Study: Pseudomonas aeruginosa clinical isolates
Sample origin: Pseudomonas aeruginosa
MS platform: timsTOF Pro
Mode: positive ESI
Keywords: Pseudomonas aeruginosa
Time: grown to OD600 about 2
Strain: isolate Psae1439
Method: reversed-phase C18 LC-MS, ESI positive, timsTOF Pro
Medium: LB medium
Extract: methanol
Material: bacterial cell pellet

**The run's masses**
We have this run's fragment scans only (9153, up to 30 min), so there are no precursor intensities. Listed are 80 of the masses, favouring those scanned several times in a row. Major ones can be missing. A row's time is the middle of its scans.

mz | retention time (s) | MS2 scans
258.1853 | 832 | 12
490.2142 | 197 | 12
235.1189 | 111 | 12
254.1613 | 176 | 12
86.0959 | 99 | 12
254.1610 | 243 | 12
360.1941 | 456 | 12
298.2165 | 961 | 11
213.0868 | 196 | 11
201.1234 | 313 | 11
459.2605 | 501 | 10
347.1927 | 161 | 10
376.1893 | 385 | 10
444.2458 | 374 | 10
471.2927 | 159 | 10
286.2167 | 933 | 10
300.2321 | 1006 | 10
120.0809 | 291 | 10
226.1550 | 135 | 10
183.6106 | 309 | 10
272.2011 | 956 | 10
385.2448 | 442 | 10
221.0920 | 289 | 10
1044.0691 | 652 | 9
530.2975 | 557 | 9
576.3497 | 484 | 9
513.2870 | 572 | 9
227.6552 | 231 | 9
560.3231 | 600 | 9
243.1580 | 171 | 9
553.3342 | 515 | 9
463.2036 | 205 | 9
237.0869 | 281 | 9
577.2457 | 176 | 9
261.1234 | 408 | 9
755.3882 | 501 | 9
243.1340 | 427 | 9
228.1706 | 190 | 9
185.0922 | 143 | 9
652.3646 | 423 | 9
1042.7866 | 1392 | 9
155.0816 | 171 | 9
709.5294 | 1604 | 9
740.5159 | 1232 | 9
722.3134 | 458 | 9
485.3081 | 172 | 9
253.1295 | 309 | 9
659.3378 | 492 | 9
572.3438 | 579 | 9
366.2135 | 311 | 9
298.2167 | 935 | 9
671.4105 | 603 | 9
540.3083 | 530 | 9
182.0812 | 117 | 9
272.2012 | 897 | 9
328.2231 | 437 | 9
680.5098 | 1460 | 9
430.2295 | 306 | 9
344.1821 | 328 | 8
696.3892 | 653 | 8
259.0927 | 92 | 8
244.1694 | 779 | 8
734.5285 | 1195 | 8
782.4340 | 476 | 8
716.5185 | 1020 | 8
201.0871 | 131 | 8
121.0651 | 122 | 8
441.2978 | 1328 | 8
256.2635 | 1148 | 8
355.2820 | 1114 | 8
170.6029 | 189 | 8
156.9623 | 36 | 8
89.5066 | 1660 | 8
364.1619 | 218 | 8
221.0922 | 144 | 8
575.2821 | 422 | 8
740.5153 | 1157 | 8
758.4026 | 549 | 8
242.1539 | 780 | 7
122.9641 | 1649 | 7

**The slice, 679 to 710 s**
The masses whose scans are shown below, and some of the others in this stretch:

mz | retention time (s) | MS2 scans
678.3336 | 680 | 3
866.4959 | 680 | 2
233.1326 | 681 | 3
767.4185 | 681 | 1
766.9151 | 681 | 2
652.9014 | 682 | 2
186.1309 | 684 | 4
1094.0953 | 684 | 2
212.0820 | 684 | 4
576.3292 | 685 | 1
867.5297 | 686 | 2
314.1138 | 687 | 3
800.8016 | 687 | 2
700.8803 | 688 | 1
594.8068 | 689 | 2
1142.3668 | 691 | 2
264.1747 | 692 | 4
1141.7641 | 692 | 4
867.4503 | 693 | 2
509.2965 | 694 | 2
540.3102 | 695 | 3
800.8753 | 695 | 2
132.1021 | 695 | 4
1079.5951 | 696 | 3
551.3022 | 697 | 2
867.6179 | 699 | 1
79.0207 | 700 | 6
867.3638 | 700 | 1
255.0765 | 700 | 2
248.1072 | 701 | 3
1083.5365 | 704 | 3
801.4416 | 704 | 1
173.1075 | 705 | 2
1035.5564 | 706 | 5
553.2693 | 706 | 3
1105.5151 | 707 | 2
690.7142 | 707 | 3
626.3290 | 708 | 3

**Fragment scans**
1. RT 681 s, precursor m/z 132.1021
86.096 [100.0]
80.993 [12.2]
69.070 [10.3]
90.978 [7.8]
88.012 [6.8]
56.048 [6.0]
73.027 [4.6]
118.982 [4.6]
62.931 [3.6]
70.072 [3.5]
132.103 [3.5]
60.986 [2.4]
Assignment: [M+H]+ of C6H13NO2; a weak lead is Leucine, CC(C)CC(N)C(=O)O or something close to it. Likely class: Carboxylic acids and derivatives. This scan alone may not settle the call.
Peak assignments:
  m/z 69.070 C5H9+
  m/z 86.096 C5H12N+
  m/z 132.103 precursor

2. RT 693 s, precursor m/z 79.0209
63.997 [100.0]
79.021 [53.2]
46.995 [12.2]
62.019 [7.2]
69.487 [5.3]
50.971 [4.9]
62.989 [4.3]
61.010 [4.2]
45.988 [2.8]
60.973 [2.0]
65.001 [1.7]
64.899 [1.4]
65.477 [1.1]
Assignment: Tentative composition C2H7OS+. This scan alone may not settle the call.
Structure candidates for C2H6OS [M+H]+, most likely first:
  Dimethyl sulfoxide, C[S+](C)[O-] 0.15
  2-Mercaptoethanol, OCCS 0.06
  methylsulfanyloxymethane, COSC 0.04
  C=S(C)O 0.03
  1-sulfanylethanol, CC(O)S 0.03
  something else 0.69
Peak assignments:
  m/z 46.995 CH3S+
  m/z 61.010 C2H5S+
  m/z 62.989 CH3OS+
  m/z 79.021 precursor

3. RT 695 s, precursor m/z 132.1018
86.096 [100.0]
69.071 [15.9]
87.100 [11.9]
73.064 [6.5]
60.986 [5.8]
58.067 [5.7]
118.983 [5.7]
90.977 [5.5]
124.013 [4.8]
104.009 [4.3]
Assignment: [M+H]+ of C6H13NO2; a weak lead is Leucine, CC(C)CC(N)C(=O)O or something close to it. Likely class: Carboxylic acids and derivatives. This scan alone may not settle the call.
Peak assignments:
  m/z 69.071 C5H9+
  m/z 86.096 C5H12N+

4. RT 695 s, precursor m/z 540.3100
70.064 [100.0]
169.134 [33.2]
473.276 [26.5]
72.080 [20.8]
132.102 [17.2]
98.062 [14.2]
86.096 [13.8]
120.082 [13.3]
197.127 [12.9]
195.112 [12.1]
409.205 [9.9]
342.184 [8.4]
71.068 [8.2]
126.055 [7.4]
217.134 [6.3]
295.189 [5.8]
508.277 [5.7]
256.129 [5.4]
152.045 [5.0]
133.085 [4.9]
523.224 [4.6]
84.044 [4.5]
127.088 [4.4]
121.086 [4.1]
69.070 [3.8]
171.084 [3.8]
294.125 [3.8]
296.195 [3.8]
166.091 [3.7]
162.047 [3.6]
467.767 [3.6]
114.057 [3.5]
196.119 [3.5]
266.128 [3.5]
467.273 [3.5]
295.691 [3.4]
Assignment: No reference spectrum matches. Formula: undetermined. By mass alone: 169.134 C9H17N2O+, 152.045 C6H6N3O2+, 132.102 C6H14NO2+, 126.055 C6H8NO2+, 86.096 C5H12N+, 72.080 C4H10N+, 70.064 C4H8N+. Commonly read as 70.064 (proline immonium), though other structures fit.

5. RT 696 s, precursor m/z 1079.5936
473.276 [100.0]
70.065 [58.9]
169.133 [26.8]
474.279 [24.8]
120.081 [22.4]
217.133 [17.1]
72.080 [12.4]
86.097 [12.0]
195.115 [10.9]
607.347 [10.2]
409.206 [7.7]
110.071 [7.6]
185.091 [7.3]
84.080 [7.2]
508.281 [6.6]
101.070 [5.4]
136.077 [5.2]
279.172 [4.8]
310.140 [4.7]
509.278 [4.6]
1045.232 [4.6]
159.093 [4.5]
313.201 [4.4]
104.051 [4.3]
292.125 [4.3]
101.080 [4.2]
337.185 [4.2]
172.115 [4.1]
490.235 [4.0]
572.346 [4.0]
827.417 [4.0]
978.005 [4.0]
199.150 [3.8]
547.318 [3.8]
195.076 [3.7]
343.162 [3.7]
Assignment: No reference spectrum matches. Formula: undetermined. By mass alone: 136.077 C8H10NO+, 120.081 C8H10N+, 110.071 C5H8N3+, 72.080 C4H10N+, 70.065 C4H8N+. Commonly read as 120.081 (phenylalanine immonium), 70.065 (proline immonium), though other structures fit.

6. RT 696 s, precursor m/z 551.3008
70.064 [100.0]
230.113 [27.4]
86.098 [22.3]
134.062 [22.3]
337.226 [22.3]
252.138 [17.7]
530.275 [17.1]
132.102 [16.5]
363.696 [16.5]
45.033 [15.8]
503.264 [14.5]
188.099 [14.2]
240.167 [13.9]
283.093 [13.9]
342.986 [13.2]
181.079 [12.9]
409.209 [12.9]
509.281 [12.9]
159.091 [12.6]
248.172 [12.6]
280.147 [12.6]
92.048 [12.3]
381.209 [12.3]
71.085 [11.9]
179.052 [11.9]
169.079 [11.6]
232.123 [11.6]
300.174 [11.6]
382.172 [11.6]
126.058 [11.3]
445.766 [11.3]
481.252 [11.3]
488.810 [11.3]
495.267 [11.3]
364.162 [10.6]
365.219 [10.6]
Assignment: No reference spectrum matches. Formula: undetermined. By mass alone: 132.102 C6H14NO2+, 45.033 C2H5O+.

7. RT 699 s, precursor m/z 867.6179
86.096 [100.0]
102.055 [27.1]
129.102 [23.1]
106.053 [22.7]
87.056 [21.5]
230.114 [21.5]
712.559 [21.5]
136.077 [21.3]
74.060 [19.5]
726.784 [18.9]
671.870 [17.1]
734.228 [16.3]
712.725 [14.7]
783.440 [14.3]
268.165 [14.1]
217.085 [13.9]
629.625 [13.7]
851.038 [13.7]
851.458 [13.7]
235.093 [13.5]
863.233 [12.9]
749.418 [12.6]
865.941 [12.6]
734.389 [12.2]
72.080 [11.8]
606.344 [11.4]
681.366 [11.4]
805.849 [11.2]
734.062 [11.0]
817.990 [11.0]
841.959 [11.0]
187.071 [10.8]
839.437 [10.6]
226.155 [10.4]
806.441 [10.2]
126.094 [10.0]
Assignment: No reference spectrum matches. Formula: undetermined. By mass alone: 102.055 C4H8NO2+, 87.056 C3H7N2O+, 74.060 C3H8NO+, 72.080 C4H10N+.

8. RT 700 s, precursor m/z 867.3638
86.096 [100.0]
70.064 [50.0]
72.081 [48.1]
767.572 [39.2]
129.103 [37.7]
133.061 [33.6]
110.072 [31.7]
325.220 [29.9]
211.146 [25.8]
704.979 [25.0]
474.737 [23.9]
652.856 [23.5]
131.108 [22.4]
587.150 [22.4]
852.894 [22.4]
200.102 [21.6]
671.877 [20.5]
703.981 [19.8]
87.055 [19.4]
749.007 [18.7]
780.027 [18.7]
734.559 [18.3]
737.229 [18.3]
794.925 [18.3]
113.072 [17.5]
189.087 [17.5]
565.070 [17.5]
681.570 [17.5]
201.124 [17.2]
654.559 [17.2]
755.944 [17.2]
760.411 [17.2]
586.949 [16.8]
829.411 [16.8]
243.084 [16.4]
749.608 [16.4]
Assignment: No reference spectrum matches. Formula: undetermined. By mass alone: 129.103 C6H13N2O+, 87.055 C3H7N2O+, 86.096 C5H12N+, 72.081 C4H10N+. Commonly read as 86.096 (leucine or isoleucine immonium), though other structures fit.

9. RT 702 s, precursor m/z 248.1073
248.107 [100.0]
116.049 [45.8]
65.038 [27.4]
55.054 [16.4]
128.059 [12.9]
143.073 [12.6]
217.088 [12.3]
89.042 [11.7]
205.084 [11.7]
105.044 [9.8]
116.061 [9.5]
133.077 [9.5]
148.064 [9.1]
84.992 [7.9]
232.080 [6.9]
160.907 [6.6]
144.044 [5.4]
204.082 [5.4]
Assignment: Tentative composition C17H14NO+.
Structure candidates for C17H14NO [M]+, most likely first:
  1-phenyl-2-quinolin-1-ium-1-ylethanone, O=C(C[n+]1cccc2ccccc21)c1ccccc1 0.28
  something else 0.72
Peak assignments:
  m/z 55.054 C4H7+
  m/z 65.038 C5H5+
  m/z 116.049 C8H6N+
  m/z 116.061 C9H8+•
  m/z 143.073 C10H9N+•
  m/z 144.044 C9H6NO+
  m/z 204.082 C15H10N+
  m/z 217.088 C16H11N+•
  m/z 248.107 precursor

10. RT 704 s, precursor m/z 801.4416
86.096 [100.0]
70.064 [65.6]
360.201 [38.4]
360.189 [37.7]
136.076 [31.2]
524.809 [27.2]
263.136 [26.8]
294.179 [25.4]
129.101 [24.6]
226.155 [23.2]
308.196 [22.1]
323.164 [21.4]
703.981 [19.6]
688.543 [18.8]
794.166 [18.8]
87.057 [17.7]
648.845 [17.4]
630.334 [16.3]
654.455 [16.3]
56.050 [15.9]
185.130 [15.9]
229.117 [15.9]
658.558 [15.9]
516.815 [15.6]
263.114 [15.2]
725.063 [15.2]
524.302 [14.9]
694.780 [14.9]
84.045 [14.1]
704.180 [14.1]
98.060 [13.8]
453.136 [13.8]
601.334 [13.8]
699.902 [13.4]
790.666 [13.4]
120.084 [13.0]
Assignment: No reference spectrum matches. Formula: undetermined. By mass alone: 136.076 C8H10NO+, 98.060 C5H8NO+, 86.096 C5H12N+, 84.045 C4H6NO+, 56.050 C3H6N+. Commonly read as 136.076 (tyrosine immonium), 86.096 (leucine or isoleucine immonium), though other structures fit.

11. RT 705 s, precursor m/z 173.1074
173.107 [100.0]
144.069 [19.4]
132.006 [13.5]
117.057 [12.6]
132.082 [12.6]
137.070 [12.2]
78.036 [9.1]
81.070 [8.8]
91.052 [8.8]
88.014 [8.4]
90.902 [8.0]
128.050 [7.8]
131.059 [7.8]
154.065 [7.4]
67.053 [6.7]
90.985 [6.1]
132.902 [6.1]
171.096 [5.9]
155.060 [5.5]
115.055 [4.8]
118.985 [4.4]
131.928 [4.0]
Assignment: Tentative composition C11H13N2+.

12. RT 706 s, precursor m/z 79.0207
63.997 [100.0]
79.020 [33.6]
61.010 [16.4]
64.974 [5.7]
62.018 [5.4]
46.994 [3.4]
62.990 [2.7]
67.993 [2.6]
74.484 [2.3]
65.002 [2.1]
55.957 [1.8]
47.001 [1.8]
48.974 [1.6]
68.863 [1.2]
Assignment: [M+H]+ of C2H6OS, probably Dimethyl sulfoxide, C[S+](C)[O-].
Structure candidates for C2H6OS [M+H]+, most likely first:
  Dimethyl sulfoxide, C[S+](C)[O-] 0.78
  something else 0.22
Peak assignments:
  m/z 61.010 C2H5S+
  m/z 79.020 precursor

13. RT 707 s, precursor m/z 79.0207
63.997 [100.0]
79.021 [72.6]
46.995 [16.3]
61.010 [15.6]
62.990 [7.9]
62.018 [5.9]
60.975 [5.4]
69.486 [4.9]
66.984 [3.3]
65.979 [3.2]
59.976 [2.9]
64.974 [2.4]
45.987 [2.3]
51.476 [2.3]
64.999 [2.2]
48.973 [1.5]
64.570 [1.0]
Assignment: [M+H]+ of C2H6OS, probably Dimethyl sulfoxide, C[S+](C)[O-].
Structure candidates for C2H6OS [M+H]+, most likely first:
  Dimethyl sulfoxide, C[S+](C)[O-] 0.78
  something else 0.22
Peak assignments:
  m/z 46.995 CH3S+
  m/z 61.010 C2H5S+
  m/z 62.990 CH3OS+
  m/z 79.021 precursor

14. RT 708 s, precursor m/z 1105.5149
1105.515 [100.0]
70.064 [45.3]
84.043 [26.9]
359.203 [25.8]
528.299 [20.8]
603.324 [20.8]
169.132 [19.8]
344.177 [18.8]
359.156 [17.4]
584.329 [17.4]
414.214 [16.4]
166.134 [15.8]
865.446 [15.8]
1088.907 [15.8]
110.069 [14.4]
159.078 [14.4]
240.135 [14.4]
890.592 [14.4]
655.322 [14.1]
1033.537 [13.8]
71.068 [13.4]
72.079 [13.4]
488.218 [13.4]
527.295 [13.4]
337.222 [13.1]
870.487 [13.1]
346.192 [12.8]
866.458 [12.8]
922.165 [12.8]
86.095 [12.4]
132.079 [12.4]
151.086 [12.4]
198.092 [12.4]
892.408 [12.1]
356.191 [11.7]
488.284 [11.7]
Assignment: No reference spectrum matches. Formula: undetermined. By mass alone: 166.134 C9H16N3+, 70.064 C4H8N+. Commonly read as 70.064 (proline immonium), though other structures fit.

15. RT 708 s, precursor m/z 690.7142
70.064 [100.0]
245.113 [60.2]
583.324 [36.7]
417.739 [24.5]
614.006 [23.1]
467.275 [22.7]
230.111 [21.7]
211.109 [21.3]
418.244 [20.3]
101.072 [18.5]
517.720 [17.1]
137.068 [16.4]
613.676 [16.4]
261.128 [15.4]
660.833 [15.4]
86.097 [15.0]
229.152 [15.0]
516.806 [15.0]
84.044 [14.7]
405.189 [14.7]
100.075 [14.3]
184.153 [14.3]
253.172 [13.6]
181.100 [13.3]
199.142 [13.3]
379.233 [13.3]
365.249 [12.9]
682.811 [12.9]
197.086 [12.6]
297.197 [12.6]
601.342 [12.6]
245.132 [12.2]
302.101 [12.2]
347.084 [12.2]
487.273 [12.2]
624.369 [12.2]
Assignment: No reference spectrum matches. Formula: undetermined. By mass alone: 86.097 C5H12N+, 84.044 C4H6NO+, 70.064 C4H8N+. Commonly read as 86.097 (leucine or isoleucine immonium), 70.064 (proline immonium), though other structures fit.

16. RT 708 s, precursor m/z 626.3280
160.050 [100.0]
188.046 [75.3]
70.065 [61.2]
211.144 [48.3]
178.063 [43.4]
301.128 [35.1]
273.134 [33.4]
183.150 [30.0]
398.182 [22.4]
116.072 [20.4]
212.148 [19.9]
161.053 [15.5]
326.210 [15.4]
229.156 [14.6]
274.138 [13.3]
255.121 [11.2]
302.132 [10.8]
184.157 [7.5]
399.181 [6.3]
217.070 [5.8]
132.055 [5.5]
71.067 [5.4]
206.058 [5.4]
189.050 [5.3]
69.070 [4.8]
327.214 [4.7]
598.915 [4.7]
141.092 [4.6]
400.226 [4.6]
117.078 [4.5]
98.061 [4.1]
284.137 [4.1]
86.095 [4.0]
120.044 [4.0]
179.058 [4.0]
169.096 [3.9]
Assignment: C31H44N7O7+; most likely C31H43N7O7 as [M+H]+. No structure assigned. This scan alone may not settle the call.
Peak assignments:
  m/z 69.070 C5H9+
  m/z 70.065 C4H8N+
  m/z 98.061 C5H8NO+
  m/z 116.072 C5H10NO2+
  m/z 132.055 C7H6N3+
  m/z 141.092 C8H13O2+
  m/z 160.050 C8H6N3O+
  m/z 178.063 C10H10O3+•
  m/z 183.150 C10H19N2O+
  m/z 188.046 C9H6N3O2+
  m/z 211.144 C11H19N2O2+
  m/z 217.070 C9H13O6+
  m/z 229.156 C11H21N2O3+
  m/z 326.210 C17H24N7+
  m/z 398.182 C20H24N5O4+
  m/z 399.181 C23H27O6+

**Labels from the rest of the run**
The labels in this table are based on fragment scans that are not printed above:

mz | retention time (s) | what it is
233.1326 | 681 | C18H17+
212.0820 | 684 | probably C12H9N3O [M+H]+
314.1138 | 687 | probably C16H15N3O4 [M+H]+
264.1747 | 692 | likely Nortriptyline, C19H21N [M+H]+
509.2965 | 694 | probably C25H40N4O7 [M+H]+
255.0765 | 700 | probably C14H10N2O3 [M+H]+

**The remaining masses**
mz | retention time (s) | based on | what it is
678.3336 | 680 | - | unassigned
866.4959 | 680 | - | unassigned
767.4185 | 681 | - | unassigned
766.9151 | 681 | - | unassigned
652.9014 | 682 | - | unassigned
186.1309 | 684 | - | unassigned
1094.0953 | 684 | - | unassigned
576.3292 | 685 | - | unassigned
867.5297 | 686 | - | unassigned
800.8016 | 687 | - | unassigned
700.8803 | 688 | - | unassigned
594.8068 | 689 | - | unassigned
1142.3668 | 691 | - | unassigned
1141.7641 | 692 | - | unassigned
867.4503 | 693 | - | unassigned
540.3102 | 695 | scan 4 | unassigned
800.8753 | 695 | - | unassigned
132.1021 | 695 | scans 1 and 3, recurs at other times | tentatively Leucine or an isomer, C6H13NO2 [M+H]+ (perhaps background, or a peak's tail)
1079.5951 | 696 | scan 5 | unassigned
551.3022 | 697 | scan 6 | unassigned
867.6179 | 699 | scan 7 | unassigned
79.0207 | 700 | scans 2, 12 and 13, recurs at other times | likely Dimethyl sulfoxide, C2H6OS [M+H]+, usually a lab contaminant (perhaps background, or a peak's tail)
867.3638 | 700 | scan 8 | unassigned
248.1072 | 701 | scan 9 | tentatively C17H14NO+
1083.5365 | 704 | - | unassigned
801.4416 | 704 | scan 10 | unassigned
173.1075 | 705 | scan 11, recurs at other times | tentatively C11H13N2+ (perhaps background, or a peak's tail)
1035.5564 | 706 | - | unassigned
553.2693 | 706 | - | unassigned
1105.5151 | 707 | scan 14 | unassigned
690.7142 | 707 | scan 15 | unassigned
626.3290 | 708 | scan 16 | probably C31H43N7O7 [M+H]+